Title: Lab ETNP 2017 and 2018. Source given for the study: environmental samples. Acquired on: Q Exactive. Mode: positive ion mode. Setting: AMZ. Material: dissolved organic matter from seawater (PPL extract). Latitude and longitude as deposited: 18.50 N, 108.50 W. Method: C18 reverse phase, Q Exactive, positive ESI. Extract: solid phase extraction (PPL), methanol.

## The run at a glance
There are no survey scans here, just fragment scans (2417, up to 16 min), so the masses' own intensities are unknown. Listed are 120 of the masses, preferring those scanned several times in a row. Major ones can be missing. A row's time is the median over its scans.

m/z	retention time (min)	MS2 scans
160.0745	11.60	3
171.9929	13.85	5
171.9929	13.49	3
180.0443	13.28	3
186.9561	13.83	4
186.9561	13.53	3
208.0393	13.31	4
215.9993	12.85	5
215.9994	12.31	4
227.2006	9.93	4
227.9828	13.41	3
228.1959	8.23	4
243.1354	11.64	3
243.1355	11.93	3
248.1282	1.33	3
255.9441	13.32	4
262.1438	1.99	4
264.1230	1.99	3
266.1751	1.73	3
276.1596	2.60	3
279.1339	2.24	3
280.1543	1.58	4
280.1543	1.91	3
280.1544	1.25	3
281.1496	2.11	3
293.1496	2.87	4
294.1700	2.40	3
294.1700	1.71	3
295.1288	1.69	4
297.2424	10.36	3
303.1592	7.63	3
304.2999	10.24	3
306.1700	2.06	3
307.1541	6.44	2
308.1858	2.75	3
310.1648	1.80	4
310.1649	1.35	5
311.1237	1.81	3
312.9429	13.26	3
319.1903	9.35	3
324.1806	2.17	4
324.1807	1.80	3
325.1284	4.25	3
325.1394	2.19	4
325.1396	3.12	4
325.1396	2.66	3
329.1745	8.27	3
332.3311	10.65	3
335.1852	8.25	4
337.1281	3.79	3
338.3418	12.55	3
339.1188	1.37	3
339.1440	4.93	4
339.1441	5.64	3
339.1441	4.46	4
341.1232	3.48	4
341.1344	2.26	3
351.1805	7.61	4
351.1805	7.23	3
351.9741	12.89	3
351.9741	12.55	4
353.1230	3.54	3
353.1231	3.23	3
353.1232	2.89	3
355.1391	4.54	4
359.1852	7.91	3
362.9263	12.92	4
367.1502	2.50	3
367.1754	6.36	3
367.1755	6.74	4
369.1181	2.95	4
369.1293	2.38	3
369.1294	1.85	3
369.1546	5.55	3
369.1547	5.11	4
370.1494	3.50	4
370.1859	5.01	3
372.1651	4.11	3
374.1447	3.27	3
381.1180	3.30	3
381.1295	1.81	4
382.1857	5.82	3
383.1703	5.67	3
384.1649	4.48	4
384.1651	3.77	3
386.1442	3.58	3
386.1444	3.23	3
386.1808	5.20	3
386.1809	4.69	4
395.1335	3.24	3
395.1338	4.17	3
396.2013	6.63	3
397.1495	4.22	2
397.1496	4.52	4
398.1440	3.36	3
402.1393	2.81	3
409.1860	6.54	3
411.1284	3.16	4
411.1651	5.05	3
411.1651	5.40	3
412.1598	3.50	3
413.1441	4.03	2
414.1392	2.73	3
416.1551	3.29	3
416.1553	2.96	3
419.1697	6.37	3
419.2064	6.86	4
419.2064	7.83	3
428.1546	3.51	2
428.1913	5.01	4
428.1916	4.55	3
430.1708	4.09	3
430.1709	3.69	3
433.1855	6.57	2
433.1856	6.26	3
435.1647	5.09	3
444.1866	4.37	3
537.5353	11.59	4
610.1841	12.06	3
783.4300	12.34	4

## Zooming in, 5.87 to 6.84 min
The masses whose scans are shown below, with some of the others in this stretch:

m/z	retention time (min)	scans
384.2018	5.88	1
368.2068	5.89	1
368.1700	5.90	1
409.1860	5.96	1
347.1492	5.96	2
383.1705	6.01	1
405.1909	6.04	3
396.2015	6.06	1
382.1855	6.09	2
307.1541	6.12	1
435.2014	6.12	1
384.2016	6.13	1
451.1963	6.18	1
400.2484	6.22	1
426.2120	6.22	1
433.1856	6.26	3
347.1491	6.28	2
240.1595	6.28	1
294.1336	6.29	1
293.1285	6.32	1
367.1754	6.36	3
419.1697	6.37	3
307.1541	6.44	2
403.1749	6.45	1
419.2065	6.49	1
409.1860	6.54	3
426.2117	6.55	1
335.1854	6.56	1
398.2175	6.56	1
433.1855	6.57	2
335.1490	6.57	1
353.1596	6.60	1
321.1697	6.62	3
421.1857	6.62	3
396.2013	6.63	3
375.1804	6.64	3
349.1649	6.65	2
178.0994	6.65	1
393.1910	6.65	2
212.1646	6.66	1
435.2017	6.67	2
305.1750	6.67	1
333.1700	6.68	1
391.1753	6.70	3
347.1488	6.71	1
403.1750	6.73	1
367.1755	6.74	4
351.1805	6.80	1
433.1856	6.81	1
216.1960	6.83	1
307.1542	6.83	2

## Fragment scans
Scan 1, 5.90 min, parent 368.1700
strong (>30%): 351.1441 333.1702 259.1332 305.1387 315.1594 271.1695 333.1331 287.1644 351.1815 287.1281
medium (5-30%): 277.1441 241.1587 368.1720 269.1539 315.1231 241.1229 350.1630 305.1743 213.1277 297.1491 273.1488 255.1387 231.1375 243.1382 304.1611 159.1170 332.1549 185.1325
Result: Likely formula C18H22O7 ([M+NH4]+, ion C18H26NO7+). Confidence 0.95.
Fragment ions: 159.1170: C12H15+; 185.1325: C14H17+ loss of C4H9NO7; 213.1277: C15H17O+ loss of C3H9NO6; 231.1375: C15H19O2+ loss of C3H7NO5; 241.1229: C16H17O2+; 241.1587: C17H21O+ loss of CH5NO6; 243.1382: C16H19O2+ loss of C2H7NO5; 255.1387: C17H19O2+; 259.1332: C16H19O3+ loss of C2H7NO4; 273.1488: C17H21O3+ loss of CH5NO4; 277.1441: C16H21O4+ loss of C2H5NO3; 287.1281: C17H19O4+; 305.1387: C17H21O5+ loss of CH5NO2; 315.1231: C18H19O5+ loss of 2 H2O + NH3; 333.1331: C18H21O6+ loss of H2O + NH3; 351.1441: C18H23O7+ loss of NH3; 368.1720: precursor

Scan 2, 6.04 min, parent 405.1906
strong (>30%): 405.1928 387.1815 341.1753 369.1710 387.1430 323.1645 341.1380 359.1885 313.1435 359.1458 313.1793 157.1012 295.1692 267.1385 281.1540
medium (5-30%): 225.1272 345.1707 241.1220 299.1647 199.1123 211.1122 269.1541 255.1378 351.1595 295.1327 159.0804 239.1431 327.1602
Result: Likely formula C22H28O7 ([M+H]+, ion C22H29O7+). Confidence 0.84.
Fragment ions: 157.1012: C12H13+; 159.0804: C11H11O+; 199.1123: C14H15O+; 211.1122: C15H15O+ loss of C7H14O6; 225.1272: C16H17O+ loss of C6H12O6; 239.1431: C17H19O+ loss of C5H10O6; 241.1220: C16H17O2+ loss of C6H12O5; 255.1378: C17H19O2+ loss of C5H10O5; 267.1385: C18H19O2+ loss of C4H10O5; 269.1541: C18H21O2+ loss of C4H8O5; 281.1540: C19H21O2+ loss of C3H8O5; 295.1327: C19H19O3+; 295.1692: C20H23O2+ loss of C2H6O5; 299.1647: C19H23O3+ loss of C3H6O4; 313.1435: C19H21O4+ loss of C3H8O3; 313.1793: C20H25O3+ loss of C2H4O4; 323.1645: C21H23O3+; 327.1602: C20H23O4+ loss of C2H6O3; 341.1380: C20H21O5+; 341.1753: C21H25O4+ loss of CH2O2 + H2O; 345.1707: C20H25O5+ loss of C2H4O2; 351.1595: C22H23O4+ loss of 3 H2O; 369.1710: C22H25O5+ loss of 2 H2O; 387.1815: C22H27O6+ loss of H2O; 405.1928: precursor

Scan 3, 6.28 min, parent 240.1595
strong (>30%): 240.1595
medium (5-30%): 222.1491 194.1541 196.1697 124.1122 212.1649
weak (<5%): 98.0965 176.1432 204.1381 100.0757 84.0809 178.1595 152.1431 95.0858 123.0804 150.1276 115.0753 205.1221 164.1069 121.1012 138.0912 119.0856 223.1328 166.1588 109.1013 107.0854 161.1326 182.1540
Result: The ion is C13H22NO3+. Confidence 1.00.
Fragment ions: 84.0809: C5H10N+ loss of C8H12O3; 95.0858: C7H11+ loss of C6H11NO3; 98.0965: C6H12N+ loss of C7H10O3; 100.0757: C5H10NO+ loss of C8H12O2; 115.0753: C6H11O2+ loss of C7H11NO; 123.0804: C8H11O+ loss of C5H11NO2; 124.1122: C8H14N+ loss of C5H8O3; 150.1276: C10H16N+ loss of C3H6O3; 152.1431: C10H18N+ loss of C3H4O3; 176.1432: C12H18N+ loss of CH2O2 + H2O; 178.1595: C12H20N+ loss of CH2O3; 194.1541: C12H20NO+ loss of CH2O2; 196.1697: C12H22NO+ loss of CO2; 204.1381: C13H18NO+ loss of 2 H2O; 212.1649: C12H22NO2+ loss of CO; 222.1491: C13H20NO2+ loss of H2O; 240.1595: precursor

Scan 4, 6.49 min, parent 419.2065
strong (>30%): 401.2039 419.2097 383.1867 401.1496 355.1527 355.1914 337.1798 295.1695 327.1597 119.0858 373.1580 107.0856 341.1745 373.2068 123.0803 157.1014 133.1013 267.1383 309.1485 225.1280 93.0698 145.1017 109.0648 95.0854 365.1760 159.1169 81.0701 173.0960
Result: Likely formula C23H30O7 ([M+H]+, ion C23H31O7+). Confidence 0.76.
Fragment ions: 81.0701: C6H9+; 93.0698: C7H9+; 95.0854: C7H11+; 107.0856: C8H11+; 109.0648: C7H9O+; 119.0858: C9H11+; 123.0803: C8H11O+; 133.1013: C10H13+; 145.1017: C11H13+; 157.1014: C12H13+; 159.1169: C12H15+; 173.0960: C12H13O+; 225.1280: C16H17O+ loss of C7H14O6; 267.1383: C18H19O2+ loss of C5H12O5; 295.1695: C20H23O2+ loss of C3H8O5; 309.1485: C20H21O3+; 327.1597: C20H23O4+ loss of C3H8O3; 337.1798: C22H25O3+; 341.1745: C21H25O4+ loss of C2H6O3; 355.1914: C22H27O4+ loss of CH2O2 + H2O; 365.1760: C23H25O4+ loss of 3 H2O; 383.1867: C23H27O5+ loss of 2 H2O; 419.2097: precursor

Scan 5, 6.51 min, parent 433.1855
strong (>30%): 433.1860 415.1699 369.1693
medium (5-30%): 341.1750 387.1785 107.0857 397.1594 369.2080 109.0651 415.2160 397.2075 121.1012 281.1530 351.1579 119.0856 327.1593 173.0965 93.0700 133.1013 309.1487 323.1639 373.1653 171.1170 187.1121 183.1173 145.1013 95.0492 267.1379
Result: Likely formula C23H28O8 ([M+H]+, ion C23H29O8+). Confidence 0.79.
Fragment ions: 93.0700: C7H9+; 95.0492: C6H7O+; 107.0857: C8H11+; 109.0651: C7H9O+; 119.0856: C9H11+; 121.1012: C9H13+; 133.1013: C10H13+; 145.1013: C11H13+; 171.1170: C13H15+; 173.0965: C12H13O+; 183.1173: C14H15+; 187.1121: C13H15O+; 267.1379: C18H19O2+ loss of C5H10O6; 281.1530: C19H21O2+ loss of C4H8O6; 309.1487: C20H21O3+ loss of C3H8O5; 323.1639: C21H23O3+ loss of C2H6O5; 327.1593: C20H23O4+ loss of C3H6O4; 341.1750: C21H25O4+ loss of C2H4O4; 369.1693: C22H25O5+ loss of CH2O2 + H2O; 373.1653: C21H25O6+ loss of C2H4O2; 433.1860: precursor

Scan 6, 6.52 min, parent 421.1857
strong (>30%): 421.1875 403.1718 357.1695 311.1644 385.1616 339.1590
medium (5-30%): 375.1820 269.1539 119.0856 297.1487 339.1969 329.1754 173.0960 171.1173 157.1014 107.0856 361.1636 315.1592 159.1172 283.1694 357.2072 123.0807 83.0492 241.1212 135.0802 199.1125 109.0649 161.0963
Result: Likely formula C22H28O8 ([M+H]+, ion C22H29O8+). Confidence 0.87.
Candidates for C22H28O8 [M+H]+, with the chance of each: 0.10 CC1CC12C(=O)C1=C(C(=O)C2O)C2(C)CCCC(C)(CC(=O)O)C2C(O)C1OC=O; 0.90 none of these
Fragment ions: 83.0492: C5H7O+; 107.0856: C8H11+; 109.0649: C7H9O+; 119.0856: C9H11+; 123.0807: C8H11O+; 135.0802: C9H11O+; 157.1014: C12H13+; 159.1172: C12H15+; 161.0963: C11H13O+; 171.1173: C13H15+; 173.0960: C12H13O+; 199.1125: C14H15O+; 269.1539: C18H21O2+ loss of C4H8O6; 283.1694: C19H23O2+ loss of C3H6O6; 297.1487: C19H21O3+ loss of C3H8O5; 311.1644: C20H23O3+ loss of C2H6O5; 315.1592: C19H23O4+ loss of C3H6O4; 329.1754: C20H25O4+ loss of C2H4O4; 339.1590: C21H23O4+; 357.1695: C21H25O5+ loss of CH2O2 + H2O; 361.1636: C20H25O6+ loss of C2H4O2; 421.1875: precursor

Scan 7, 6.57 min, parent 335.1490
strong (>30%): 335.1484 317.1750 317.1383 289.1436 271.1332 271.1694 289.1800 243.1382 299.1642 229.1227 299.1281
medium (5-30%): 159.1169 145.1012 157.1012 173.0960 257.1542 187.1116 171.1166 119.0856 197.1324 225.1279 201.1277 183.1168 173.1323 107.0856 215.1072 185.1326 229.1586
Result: Likely formula C18H22O6 ([M+H]+, ion C18H23O6+). Confidence 0.73.
Fragment ions: 107.0856: C8H11+; 119.0856: C9H11+; 145.1012: C11H13+ loss of C7H10O6; 157.1012: C12H13+ loss of C6H10O6; 159.1169: C12H15+ loss of C6H8O6; 171.1166: C13H15+ loss of C5H8O6; 173.0960: C12H13O+ loss of C6H10O5; 173.1323: C13H17+ loss of C5H6O6; 183.1168: C14H15+ loss of C4H8O6; 185.1326: C14H17+ loss of C4H6O6; 187.1116: C13H15O+ loss of C5H8O5; 197.1324: C15H17+ loss of C3H6O6; 201.1277: C14H17O+ loss of C4H6O5; 215.1072: C14H15O2+ loss of C4H8O4; 225.1279: C16H17O+ loss of C2H6O5; 229.1227: C15H17O2+ loss of C3H6O4; 229.1586: C16H21O+ loss of C2H2O5; 243.1382: C16H19O2+ loss of C2H4O4; 257.1542: C17H21O2+ loss of CH2O4; 271.1332: C17H19O3+ loss of CH2O2 + H2O; 289.1436: C17H21O4+ loss of CH2O2; 299.1281: C18H19O4+ loss of 2 H2O; 317.1383: C18H21O5+ loss of H2O; 335.1484: precursor

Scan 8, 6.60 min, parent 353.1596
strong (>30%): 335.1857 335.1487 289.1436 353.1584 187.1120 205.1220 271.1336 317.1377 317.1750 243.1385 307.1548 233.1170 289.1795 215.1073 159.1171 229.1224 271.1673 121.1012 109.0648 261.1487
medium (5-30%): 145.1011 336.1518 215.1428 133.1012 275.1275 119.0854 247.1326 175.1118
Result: Likely formula C18H24O7 ([M+H]+, ion C18H25O7+). Confidence 0.88.
Fragment ions: 109.0648: C7H9O+; 119.0854: C9H11+; 121.1012: C9H13+; 133.1012: C10H13+; 145.1011: C11H13+; 159.1171: C12H15+ loss of C6H10O7; 175.1118: C12H15O+ loss of C6H10O6; 187.1120: C13H15O+ loss of C5H10O6; 205.1220: C13H17O2+ loss of C5H8O5; 215.1073: C14H15O2+ loss of C4H10O5; 215.1428: C15H19O+ loss of C3H6O6; 229.1224: C15H17O2+ loss of C3H8O5; 233.1170: C14H17O3+ loss of C4H8O4; 243.1385: C16H19O2+ loss of C2H6O5; 247.1326: C15H19O3+ loss of C3H6O4; 261.1487: C16H21O3+ loss of C2H4O4; 271.1336: C17H19O3+; 275.1275: C16H19O4+ loss of C2H6O3; 289.1436: C17H21O4+ loss of CH2O2 + H2O; 307.1548: C17H23O5+ loss of CH2O2; 317.1377: C18H21O5+ loss of 2 H2O; 335.1487: C18H23O6+ loss of H2O; 353.1584: precursor

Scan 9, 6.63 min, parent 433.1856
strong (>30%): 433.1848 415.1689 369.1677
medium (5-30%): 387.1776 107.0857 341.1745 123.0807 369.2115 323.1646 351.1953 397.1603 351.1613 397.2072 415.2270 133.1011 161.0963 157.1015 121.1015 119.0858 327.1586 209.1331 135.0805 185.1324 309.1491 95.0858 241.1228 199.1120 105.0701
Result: Likely formula C23H28O8 ([M+H]+, ion C23H29O8+). This scan alone may not settle the call. Confidence 0.77.
Candidates for C23H28O8 [M+H]+, with the chance of each: 0.07 CC1(C)OC(=O)C=CC2(C)C1CC(=O)C1(C)C2CCC2(C)C(C(=O)O)OC(=O)C3OC321; 0.04 COC(=O)C1=CCC23CCC(C(C)(C=CC=C(C)C(=O)O)OC2=O)C3(C(=O)OC)CC1; 0.89 none of these
Fragment ions: 95.0858: C7H11+; 105.0701: C8H9+; 107.0857: C8H11+; 119.0858: C9H11+; 121.1015: C9H13+; 123.0807: C8H11O+; 133.1011: C10H13+; 135.0805: C9H11O+; 157.1015: C12H13+; 161.0963: C11H13O+; 185.1324: C14H17+; 199.1120: C14H15O+; 209.1331: C16H17+; 241.1228: C16H17O2+ loss of C7H12O6; 309.1491: C20H21O3+ loss of C3H8O5; 323.1646: C21H23O3+ loss of C2H6O5; 327.1586: C20H23O4+ loss of C3H6O4; 341.1745: C21H25O4+ loss of C2H4O4; 433.1848: precursor

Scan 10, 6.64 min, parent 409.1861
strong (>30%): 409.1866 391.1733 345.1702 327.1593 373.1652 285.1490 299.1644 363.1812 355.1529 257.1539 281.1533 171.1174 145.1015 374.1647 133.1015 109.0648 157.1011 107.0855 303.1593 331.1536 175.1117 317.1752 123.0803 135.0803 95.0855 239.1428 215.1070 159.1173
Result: Likely formula C21H28O8 ([M+H]+, ion C21H29O8+). Confidence 0.96. Class: Prenol lipids.
Fragment ions: 95.0855: C7H11+; 107.0855: C8H11+; 109.0648: C7H9O+; 123.0803: C8H11O+; 133.1015: C10H13+; 135.0803: C9H11O+; 145.1015: C11H13+; 157.1011: C12H13+; 159.1173: C12H15+; 171.1174: C13H15+; 175.1117: C12H15O+; 215.1070: C14H15O2+ loss of C7H14O6; 239.1428: C17H19O+ loss of C4H10O7; 257.1539: C17H21O2+ loss of C4H8O6; 281.1533: C19H21O2+; 285.1490: C18H21O3+ loss of C3H8O5; 299.1644: C19H23O3+ loss of C2H6O5; 303.1593: C18H23O4+ loss of C3H6O4; 317.1752: C19H25O4+ loss of C2H4O4; 327.1593: C20H23O4+; 331.1536: C19H23O5+ loss of C2H6O3; 345.1702: C20H25O5+ loss of CH2O2 + H2O; 363.1812: C20H27O6+ loss of CH2O2; 373.1652: C21H25O6+ loss of 2 H2O; 409.1866: precursor

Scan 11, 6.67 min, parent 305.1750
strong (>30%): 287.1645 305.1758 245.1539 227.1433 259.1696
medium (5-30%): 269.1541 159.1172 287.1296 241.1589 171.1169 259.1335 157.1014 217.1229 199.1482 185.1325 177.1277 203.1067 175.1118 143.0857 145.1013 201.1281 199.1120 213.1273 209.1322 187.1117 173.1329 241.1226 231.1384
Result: The ion is C18H25O4+. Confidence 1.00.
Fragment ions: 143.0857: C11H11+ loss of C7H14O4; 145.1013: C11H13+ loss of C7H12O4; 157.1014: C12H13+ loss of C6H12O4; 159.1172: C12H15+ loss of C6H10O4; 171.1169: C13H15+ loss of C5H10O4; 173.1329: C13H17+ loss of C5H8O4; 175.1118: C12H15O+ loss of C6H10O3; 177.1277: C12H17O+ loss of C6H8O3; 185.1325: C14H17+ loss of C4H8O4; 187.1117: C13H15O+ loss of C5H10O3; 199.1120: C14H15O+ loss of C4H10O3; 199.1482: C15H19+ loss of C3H6O4; 201.1281: C14H17O+ loss of C4H8O3; 203.1067: C13H15O2+ loss of C5H10O2; 209.1322: C16H17+; 213.1273: C15H17O+ loss of C3H8O3; 217.1229: C14H17O2+ loss of C4H8O2; 227.1433: C16H19O+ loss of C2H6O3; 231.1384: C15H19O2+ loss of C3H6O2; 241.1226: C16H17O2+; 241.1589: C17H21O+ loss of CH2O2 + H2O; 245.1539: C16H21O2+ loss of C2H4O2; 259.1335: C16H19O3+ loss of C2H6O; 259.1696: C17H23O2+ loss of CH2O2; 269.1541: C18H21O2+ loss of 2 H2O; 287.1645: C18H23O3+ loss of H2O; 305.1758: precursor

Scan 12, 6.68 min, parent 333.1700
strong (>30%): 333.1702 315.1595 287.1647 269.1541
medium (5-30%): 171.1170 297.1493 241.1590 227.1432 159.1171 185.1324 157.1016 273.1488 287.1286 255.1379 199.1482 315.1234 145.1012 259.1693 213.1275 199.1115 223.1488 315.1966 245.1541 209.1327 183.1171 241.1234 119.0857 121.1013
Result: The ion is C19H25O5+. Confidence 1.00.
Fragment ions: 119.0857: C9H11+; 121.1013: C9H13+; 145.1012: C11H13+ loss of C8H12O5; 157.1016: C12H13+ loss of C7H12O5; 159.1171: C12H15+ loss of C7H10O5; 171.1170: C13H15+ loss of C6H10O5; 183.1171: C14H15+ loss of C5H10O5; 185.1324: C14H17+ loss of C5H8O5; 199.1115: C14H15O+ loss of C5H10O4; 199.1482: C15H19+ loss of C4H6O5; 209.1327: C16H17+ loss of C3H8O5; 213.1275: C15H17O+ loss of C4H8O4; 223.1488: C17H19+ loss of C2H6O5; 227.1432: C16H19O+ loss of C3H6O4; 241.1234: C16H17O2+ loss of C3H8O3; 241.1590: C17H21O+ loss of C2H4O4; 245.1541: C16H21O2+ loss of C3H4O3; 255.1379: C17H19O2+ loss of C2H6O3; 259.1693: C17H23O2+ loss of C2H2O3; 269.1541: C18H21O2+ loss of CH2O2 + H2O; 273.1488: C17H21O3+ loss of C2H4O2; 287.1286: C17H19O4+ loss of C2H6O; 287.1647: C18H23O3+ loss of CH2O2; 297.1493: C19H21O3+ loss of 2 H2O; 315.1595: C19H23O4+ loss of H2O; 333.1702: precursor

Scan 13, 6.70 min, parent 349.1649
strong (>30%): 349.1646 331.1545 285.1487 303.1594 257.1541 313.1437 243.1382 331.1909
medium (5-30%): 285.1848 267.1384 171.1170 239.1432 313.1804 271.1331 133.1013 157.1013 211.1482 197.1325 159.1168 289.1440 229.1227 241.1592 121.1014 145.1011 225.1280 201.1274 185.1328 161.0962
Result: The ion is C19H25O6+. Confidence 1.00.
Fragment ions: 121.1014: C9H13+; 133.1013: C10H13+; 145.1011: C11H13+; 157.1013: C12H13+ loss of C7H12O6; 159.1168: C12H15+ loss of C7H10O6; 161.0962: C11H13O+ loss of C8H12O5; 171.1170: C13H15+ loss of C6H10O6; 185.1328: C14H17+ loss of C5H8O6; 197.1325: C15H17+ loss of C4H8O6; 201.1274: C14H17O+ loss of C5H8O5; 211.1482: C16H19+ loss of C3H6O6; 225.1280: C16H17O+ loss of C3H8O5; 229.1227: C15H17O2+ loss of C4H8O4; 239.1432: C17H19O+ loss of C2H6O5; 241.1592: C17H21O+ loss of C2H4O5; 243.1382: C16H19O2+ loss of C3H6O4; 257.1541: C17H21O2+ loss of C2H4O4; 267.1384: C18H19O2+; 271.1331: C17H19O3+ loss of C2H6O3; 285.1487: C18H21O3+ loss of CH2O2 + H2O; 289.1440: C17H21O4+ loss of C2H4O2; 303.1594: C18H23O4+ loss of CH2O2; 313.1437: C19H21O4+ loss of 2 H2O; 331.1545: C19H23O5+ loss of H2O; 349.1646: precursor

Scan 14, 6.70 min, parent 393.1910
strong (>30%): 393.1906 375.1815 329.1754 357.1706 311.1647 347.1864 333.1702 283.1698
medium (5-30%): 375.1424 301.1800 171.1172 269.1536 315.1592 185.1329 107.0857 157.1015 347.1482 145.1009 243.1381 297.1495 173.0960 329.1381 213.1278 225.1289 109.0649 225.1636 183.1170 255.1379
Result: Likely formula C21H28O7 ([M+H]+, ion C21H29O7+). Confidence 0.88. Class: Prenol lipids.
Fragment ions: 107.0857: C8H11+; 109.0649: C7H9O+; 145.1009: C11H13+; 157.1015: C12H13+; 171.1172: C13H15+; 173.0960: C12H13O+; 183.1170: C14H15+; 185.1329: C14H17+; 213.1278: C15H17O+ loss of C6H12O6; 225.1636: C17H21+ loss of C4H8O7; 243.1381: C16H19O2+ loss of C5H10O5; 255.1379: C17H19O2+ loss of C4H10O5; 269.1536: C18H21O2+ loss of C3H8O5; 283.1698: C19H23O2+ loss of C2H6O5; 297.1495: C19H21O3+; 301.1800: C19H25O3+ loss of C2H4O4; 311.1647: C20H23O3+; 315.1592: C19H23O4+ loss of C2H6O3; 329.1381: C19H21O5+; 329.1754: C20H25O4+ loss of CH2O2 + H2O; 333.1702: C19H25O5+ loss of C2H4O2; 347.1482: C19H23O6+ loss of C2H6O; 347.1864: C20H27O5+ loss of CH2O2; 357.1706: C21H25O5+ loss of 2 H2O; 375.1815: C21H27O6+ loss of H2O; 393.1906: precursor

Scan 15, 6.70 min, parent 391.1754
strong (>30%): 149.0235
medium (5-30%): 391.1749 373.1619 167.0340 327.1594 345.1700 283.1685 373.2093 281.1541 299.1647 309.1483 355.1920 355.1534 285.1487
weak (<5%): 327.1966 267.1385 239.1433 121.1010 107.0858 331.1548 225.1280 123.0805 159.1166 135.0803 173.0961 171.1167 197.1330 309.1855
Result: The ion is C21H27O7+. Confidence 0.99.
Fragment ions: 107.0858: C8H11+; 121.1010: C9H13+; 149.0235: C8H5O3+; 167.0340: C8H7O4+; 239.1433: C17H19O+ loss of C4H8O6; 267.1385: C18H19O2+ loss of C3H8O5; 281.1541: C19H21O2+ loss of C2H6O5; 283.1685: C19H23O2+ loss of C2H4O5; 285.1487: C18H21O3+ loss of C3H6O4; 299.1647: C19H23O3+ loss of C2H4O4; 309.1483: C20H21O3+; 327.1594: C20H23O4+ loss of CH2O2 + H2O; 331.1548: C19H23O5+ loss of C2H4O2; 345.1700: C20H25O5+ loss of CH2O2; 355.1534: C21H23O5+ loss of 2 H2O; 391.1749: precursor

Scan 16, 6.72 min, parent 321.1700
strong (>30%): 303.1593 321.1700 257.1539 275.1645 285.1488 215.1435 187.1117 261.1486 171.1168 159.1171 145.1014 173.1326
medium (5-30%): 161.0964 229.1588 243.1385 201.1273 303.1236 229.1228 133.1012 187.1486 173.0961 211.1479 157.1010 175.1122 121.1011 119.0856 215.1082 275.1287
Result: The ion is C18H25O5+. Confidence 1.00.
Fragment ions: 119.0856: C9H11+; 121.1011: C9H13+; 133.1012: C10H13+ loss of C8H12O5; 145.1014: C11H13+ loss of C7H12O5; 157.1010: C12H13+ loss of C6H12O5; 159.1171: C12H15+ loss of C6H10O5; 161.0964: C11H13O+ loss of C7H12O4; 171.1168: C13H15+ loss of C5H10O5; 173.0961: C12H13O+ loss of C6H12O4; 173.1326: C13H17+ loss of C5H8O5; 175.1122: C12H15O+ loss of C6H10O4; 187.1117: C13H15O+ loss of C5H10O4; 187.1486: C14H19+ loss of C4H6O5; 201.1273: C14H17O+ loss of C4H8O4; 211.1479: C16H19+ loss of C2H6O5; 215.1435: C15H19O+ loss of C3H6O4; 229.1228: C15H17O2+ loss of C3H8O3; 229.1588: C16H21O+ loss of C2H4O4; 243.1385: C16H19O2+ loss of C2H6O3; 257.1539: C17H21O2+ loss of CH2O2 + H2O; 261.1486: C16H21O3+ loss of C2H4O2; 275.1287: C16H19O4+ loss of C2H6O; 275.1645: C17H23O3+ loss of CH2O2; 285.1488: C18H21O3+ loss of 2 H2O; 303.1593: C18H23O4+ loss of H2O; 321.1700: precursor

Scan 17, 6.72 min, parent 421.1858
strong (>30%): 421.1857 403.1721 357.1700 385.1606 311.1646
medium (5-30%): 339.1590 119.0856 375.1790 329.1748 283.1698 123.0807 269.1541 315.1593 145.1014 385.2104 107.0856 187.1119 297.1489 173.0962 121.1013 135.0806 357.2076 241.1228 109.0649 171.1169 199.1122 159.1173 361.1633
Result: Likely formula C22H28O8 ([M+H]+, ion C22H29O8+). Confidence 0.86.
Candidates for C22H28O8 [M+H]+, with the chance of each: 0.10 CC1CC12C(=O)C1=C(C(=O)C2O)C2(C)CCCC(C)(CC(=O)O)C2C(O)C1OC=O; 0.90 none of these
Fragment ions: 107.0856: C8H11+; 109.0649: C7H9O+; 119.0856: C9H11+; 121.1013: C9H13+; 123.0807: C8H11O+; 135.0806: C9H11O+; 145.1014: C11H13+; 159.1173: C12H15+; 171.1169: C13H15+; 173.0962: C12H13O+; 187.1119: C13H15O+; 199.1122: C14H15O+; 241.1228: C16H17O2+ loss of C6H12O6; 269.1541: C18H21O2+ loss of C4H8O6; 283.1698: C19H23O2+ loss of C3H6O6; 297.1489: C19H21O3+ loss of C3H8O5; 311.1646: C20H23O3+ loss of C2H6O5; 315.1593: C19H23O4+ loss of C3H6O4; 329.1748: C20H25O4+ loss of C2H4O4; 339.1590: C21H23O4+; 357.1700: C21H25O5+ loss of CH2O2 + H2O; 421.1857: precursor

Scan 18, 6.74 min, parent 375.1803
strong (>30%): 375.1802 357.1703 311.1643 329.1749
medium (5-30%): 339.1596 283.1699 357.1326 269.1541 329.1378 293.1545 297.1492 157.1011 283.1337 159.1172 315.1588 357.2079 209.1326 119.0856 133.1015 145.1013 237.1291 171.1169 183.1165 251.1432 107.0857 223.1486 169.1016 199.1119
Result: The ion is C21H27O6+. Confidence 1.00.
Fragment ions: 107.0857: C8H11+; 119.0856: C9H11+; 133.1015: C10H13+; 145.1013: C11H13+; 157.1011: C12H13+; 159.1172: C12H15+; 169.1016: C13H13+; 171.1169: C13H15+; 183.1165: C14H15+ loss of C7H12O6; 199.1119: C14H15O+ loss of C7H12O5; 209.1326: C16H17+ loss of C5H10O6; 223.1486: C17H19+ loss of C4H8O6; 251.1432: C18H19O+ loss of C3H8O5; 269.1541: C18H21O2+ loss of C3H6O4; 283.1337: C18H19O3+ loss of C3H8O3; 283.1699: C19H23O2+ loss of C2H4O4; 293.1545: C20H21O2+; 297.1492: C19H21O3+ loss of C2H6O3; 311.1643: C20H23O3+ loss of CH2O2 + H2O; 315.1588: C19H23O4+ loss of C2H4O2; 329.1378: C19H21O5+ loss of C2H6O; 329.1749: C20H25O4+ loss of CH2O2; 339.1596: C21H23O4+ loss of 2 H2O; 357.1703: C21H25O5+ loss of H2O; 375.1802: precursor

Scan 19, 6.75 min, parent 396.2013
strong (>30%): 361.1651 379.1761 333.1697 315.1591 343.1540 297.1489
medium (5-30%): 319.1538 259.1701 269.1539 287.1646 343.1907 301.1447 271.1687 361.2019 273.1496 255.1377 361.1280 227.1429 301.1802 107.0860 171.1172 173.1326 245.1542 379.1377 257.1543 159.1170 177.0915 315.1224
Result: Likely formula C20H26O7 ([M+NH4]+, ion C20H30NO7+). Confidence 0.95.
Fragment ions: 107.0860: C8H11+; 159.1170: C12H15+; 171.1172: C13H15+; 173.1326: C13H17+; 177.0915: C11H13O2+; 227.1429: C16H19O+ loss of C4H11NO6; 245.1542: C16H21O2+ loss of C4H9NO5; 255.1377: C17H19O2+; 257.1543: C17H21O2+ loss of C3H9NO5; 259.1701: C17H23O2+ loss of C3H7NO5; 269.1539: C18H21O2+; 271.1687: C18H23O2+ loss of C2H7NO5; 273.1496: C17H21O3+ loss of C3H9NO4; 287.1646: C18H23O3+ loss of C2H7NO4; 297.1489: C19H21O3+; 301.1802: C19H25O3+ loss of CH5NO4; 315.1224: C18H19O5+; 315.1591: C19H23O4+; 319.1538: C18H23O5+ loss of C2H7NO2; 333.1697: C19H25O5+ loss of CH5NO2; 343.1540: C20H23O5+ loss of 2 H2O + NH3; 361.1651: C20H25O6+ loss of H2O + NH3; 379.1761: C20H27O7+ loss of NH3

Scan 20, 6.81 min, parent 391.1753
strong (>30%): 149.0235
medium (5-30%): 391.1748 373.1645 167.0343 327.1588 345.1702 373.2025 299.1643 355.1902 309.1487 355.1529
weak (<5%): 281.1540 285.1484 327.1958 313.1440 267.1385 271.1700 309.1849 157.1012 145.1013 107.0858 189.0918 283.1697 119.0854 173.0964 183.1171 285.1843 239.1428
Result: Likely formula C21H26O7 ([M+H]+, ion C21H27O7+). Confidence 0.82.
Fragment ions: 149.0235: C8H5O3+; 167.0343: C8H7O4+; 267.1385: C18H19O2+ loss of C3H8O5; 281.1540: C19H21O2+ loss of C2H6O5; 285.1484: C18H21O3+ loss of C3H6O4; 299.1643: C19H23O3+ loss of C2H4O4; 309.1487: C20H21O3+; 313.1440: C19H21O4+ loss of C2H6O3; 327.1588: C20H23O4+ loss of CH2O2 + H2O; 345.1702: C20H25O5+ loss of CH2O2; 373.1645: C21H25O6+ loss of H2O; 391.1748: precursor

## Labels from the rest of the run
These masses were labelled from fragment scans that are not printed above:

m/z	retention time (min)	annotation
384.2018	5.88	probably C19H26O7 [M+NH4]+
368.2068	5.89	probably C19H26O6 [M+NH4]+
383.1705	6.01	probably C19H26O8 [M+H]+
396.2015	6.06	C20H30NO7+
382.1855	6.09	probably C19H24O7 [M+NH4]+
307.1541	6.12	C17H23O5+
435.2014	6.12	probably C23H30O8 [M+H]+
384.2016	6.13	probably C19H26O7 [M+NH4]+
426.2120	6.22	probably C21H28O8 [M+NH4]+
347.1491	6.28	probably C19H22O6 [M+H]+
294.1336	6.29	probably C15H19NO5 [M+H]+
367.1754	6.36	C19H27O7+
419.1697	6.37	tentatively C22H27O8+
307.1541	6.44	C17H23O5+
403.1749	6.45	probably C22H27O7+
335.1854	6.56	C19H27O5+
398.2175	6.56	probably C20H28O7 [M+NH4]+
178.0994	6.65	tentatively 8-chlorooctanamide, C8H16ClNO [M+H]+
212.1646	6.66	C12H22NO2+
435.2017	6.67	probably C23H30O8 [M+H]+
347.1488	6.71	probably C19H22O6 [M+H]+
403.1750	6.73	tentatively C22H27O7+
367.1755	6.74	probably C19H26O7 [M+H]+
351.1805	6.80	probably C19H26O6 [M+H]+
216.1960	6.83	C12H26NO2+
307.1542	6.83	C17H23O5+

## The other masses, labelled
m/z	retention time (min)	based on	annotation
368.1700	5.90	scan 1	probably C18H22O7 [M+NH4]+
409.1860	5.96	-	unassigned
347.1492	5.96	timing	probably [M+H-2H2O]+ of the molecule that gives 383.1705 (C19H26O8)
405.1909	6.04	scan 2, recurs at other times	probably C22H28O7 [M+H]+ (perhaps background, or a peak's tail)
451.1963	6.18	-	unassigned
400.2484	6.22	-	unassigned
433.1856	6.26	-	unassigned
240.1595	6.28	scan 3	C13H22NO3+
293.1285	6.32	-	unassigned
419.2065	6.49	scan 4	probably C23H30O7 [M+H]+
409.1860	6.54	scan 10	probably C21H28O8 [M+H]+
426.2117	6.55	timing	probably [M+NH4]+ of the molecule that gives 409.1860 (C21H28O8)
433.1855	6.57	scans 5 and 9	probably C23H28O8 [M+H]+
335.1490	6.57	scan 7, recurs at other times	probably C18H22O6 [M+H]+ (perhaps background, or a peak's tail)
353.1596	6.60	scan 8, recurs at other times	probably C18H24O7 [M+H]+ (perhaps background, or a peak's tail)
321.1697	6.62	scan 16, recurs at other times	C18H25O5+ (perhaps background, or a peak's tail)
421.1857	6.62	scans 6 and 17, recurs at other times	probably C22H28O8 [M+H]+ (perhaps background, or a peak's tail)
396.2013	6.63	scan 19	probably C20H26O7 [M+NH4]+
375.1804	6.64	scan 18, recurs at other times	C21H27O6+ (perhaps background, or a peak's tail)
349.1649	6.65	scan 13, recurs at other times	C19H25O6+ (perhaps background, or a peak's tail)
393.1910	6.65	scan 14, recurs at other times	probably C21H28O7 [M+H]+ (perhaps background, or a peak's tail)
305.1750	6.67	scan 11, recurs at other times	C18H25O4+ (perhaps background, or a peak's tail)
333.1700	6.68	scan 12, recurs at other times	C19H25O5+ (perhaps background, or a peak's tail)
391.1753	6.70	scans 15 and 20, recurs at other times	probably C21H26O7 [M+H]+ (perhaps background, or a peak's tail)
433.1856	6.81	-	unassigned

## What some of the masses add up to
- At 6.01 min, 2 masses probably come from one molecule, C19H26O8: 383.1705 [M+H]+ and 347.1492 [M+H-2H2O]+.
- At 6.54 min, 2 masses probably come from one molecule, C21H28O8: 409.1860 [M+H]+ and 426.2117 [M+NH4]+.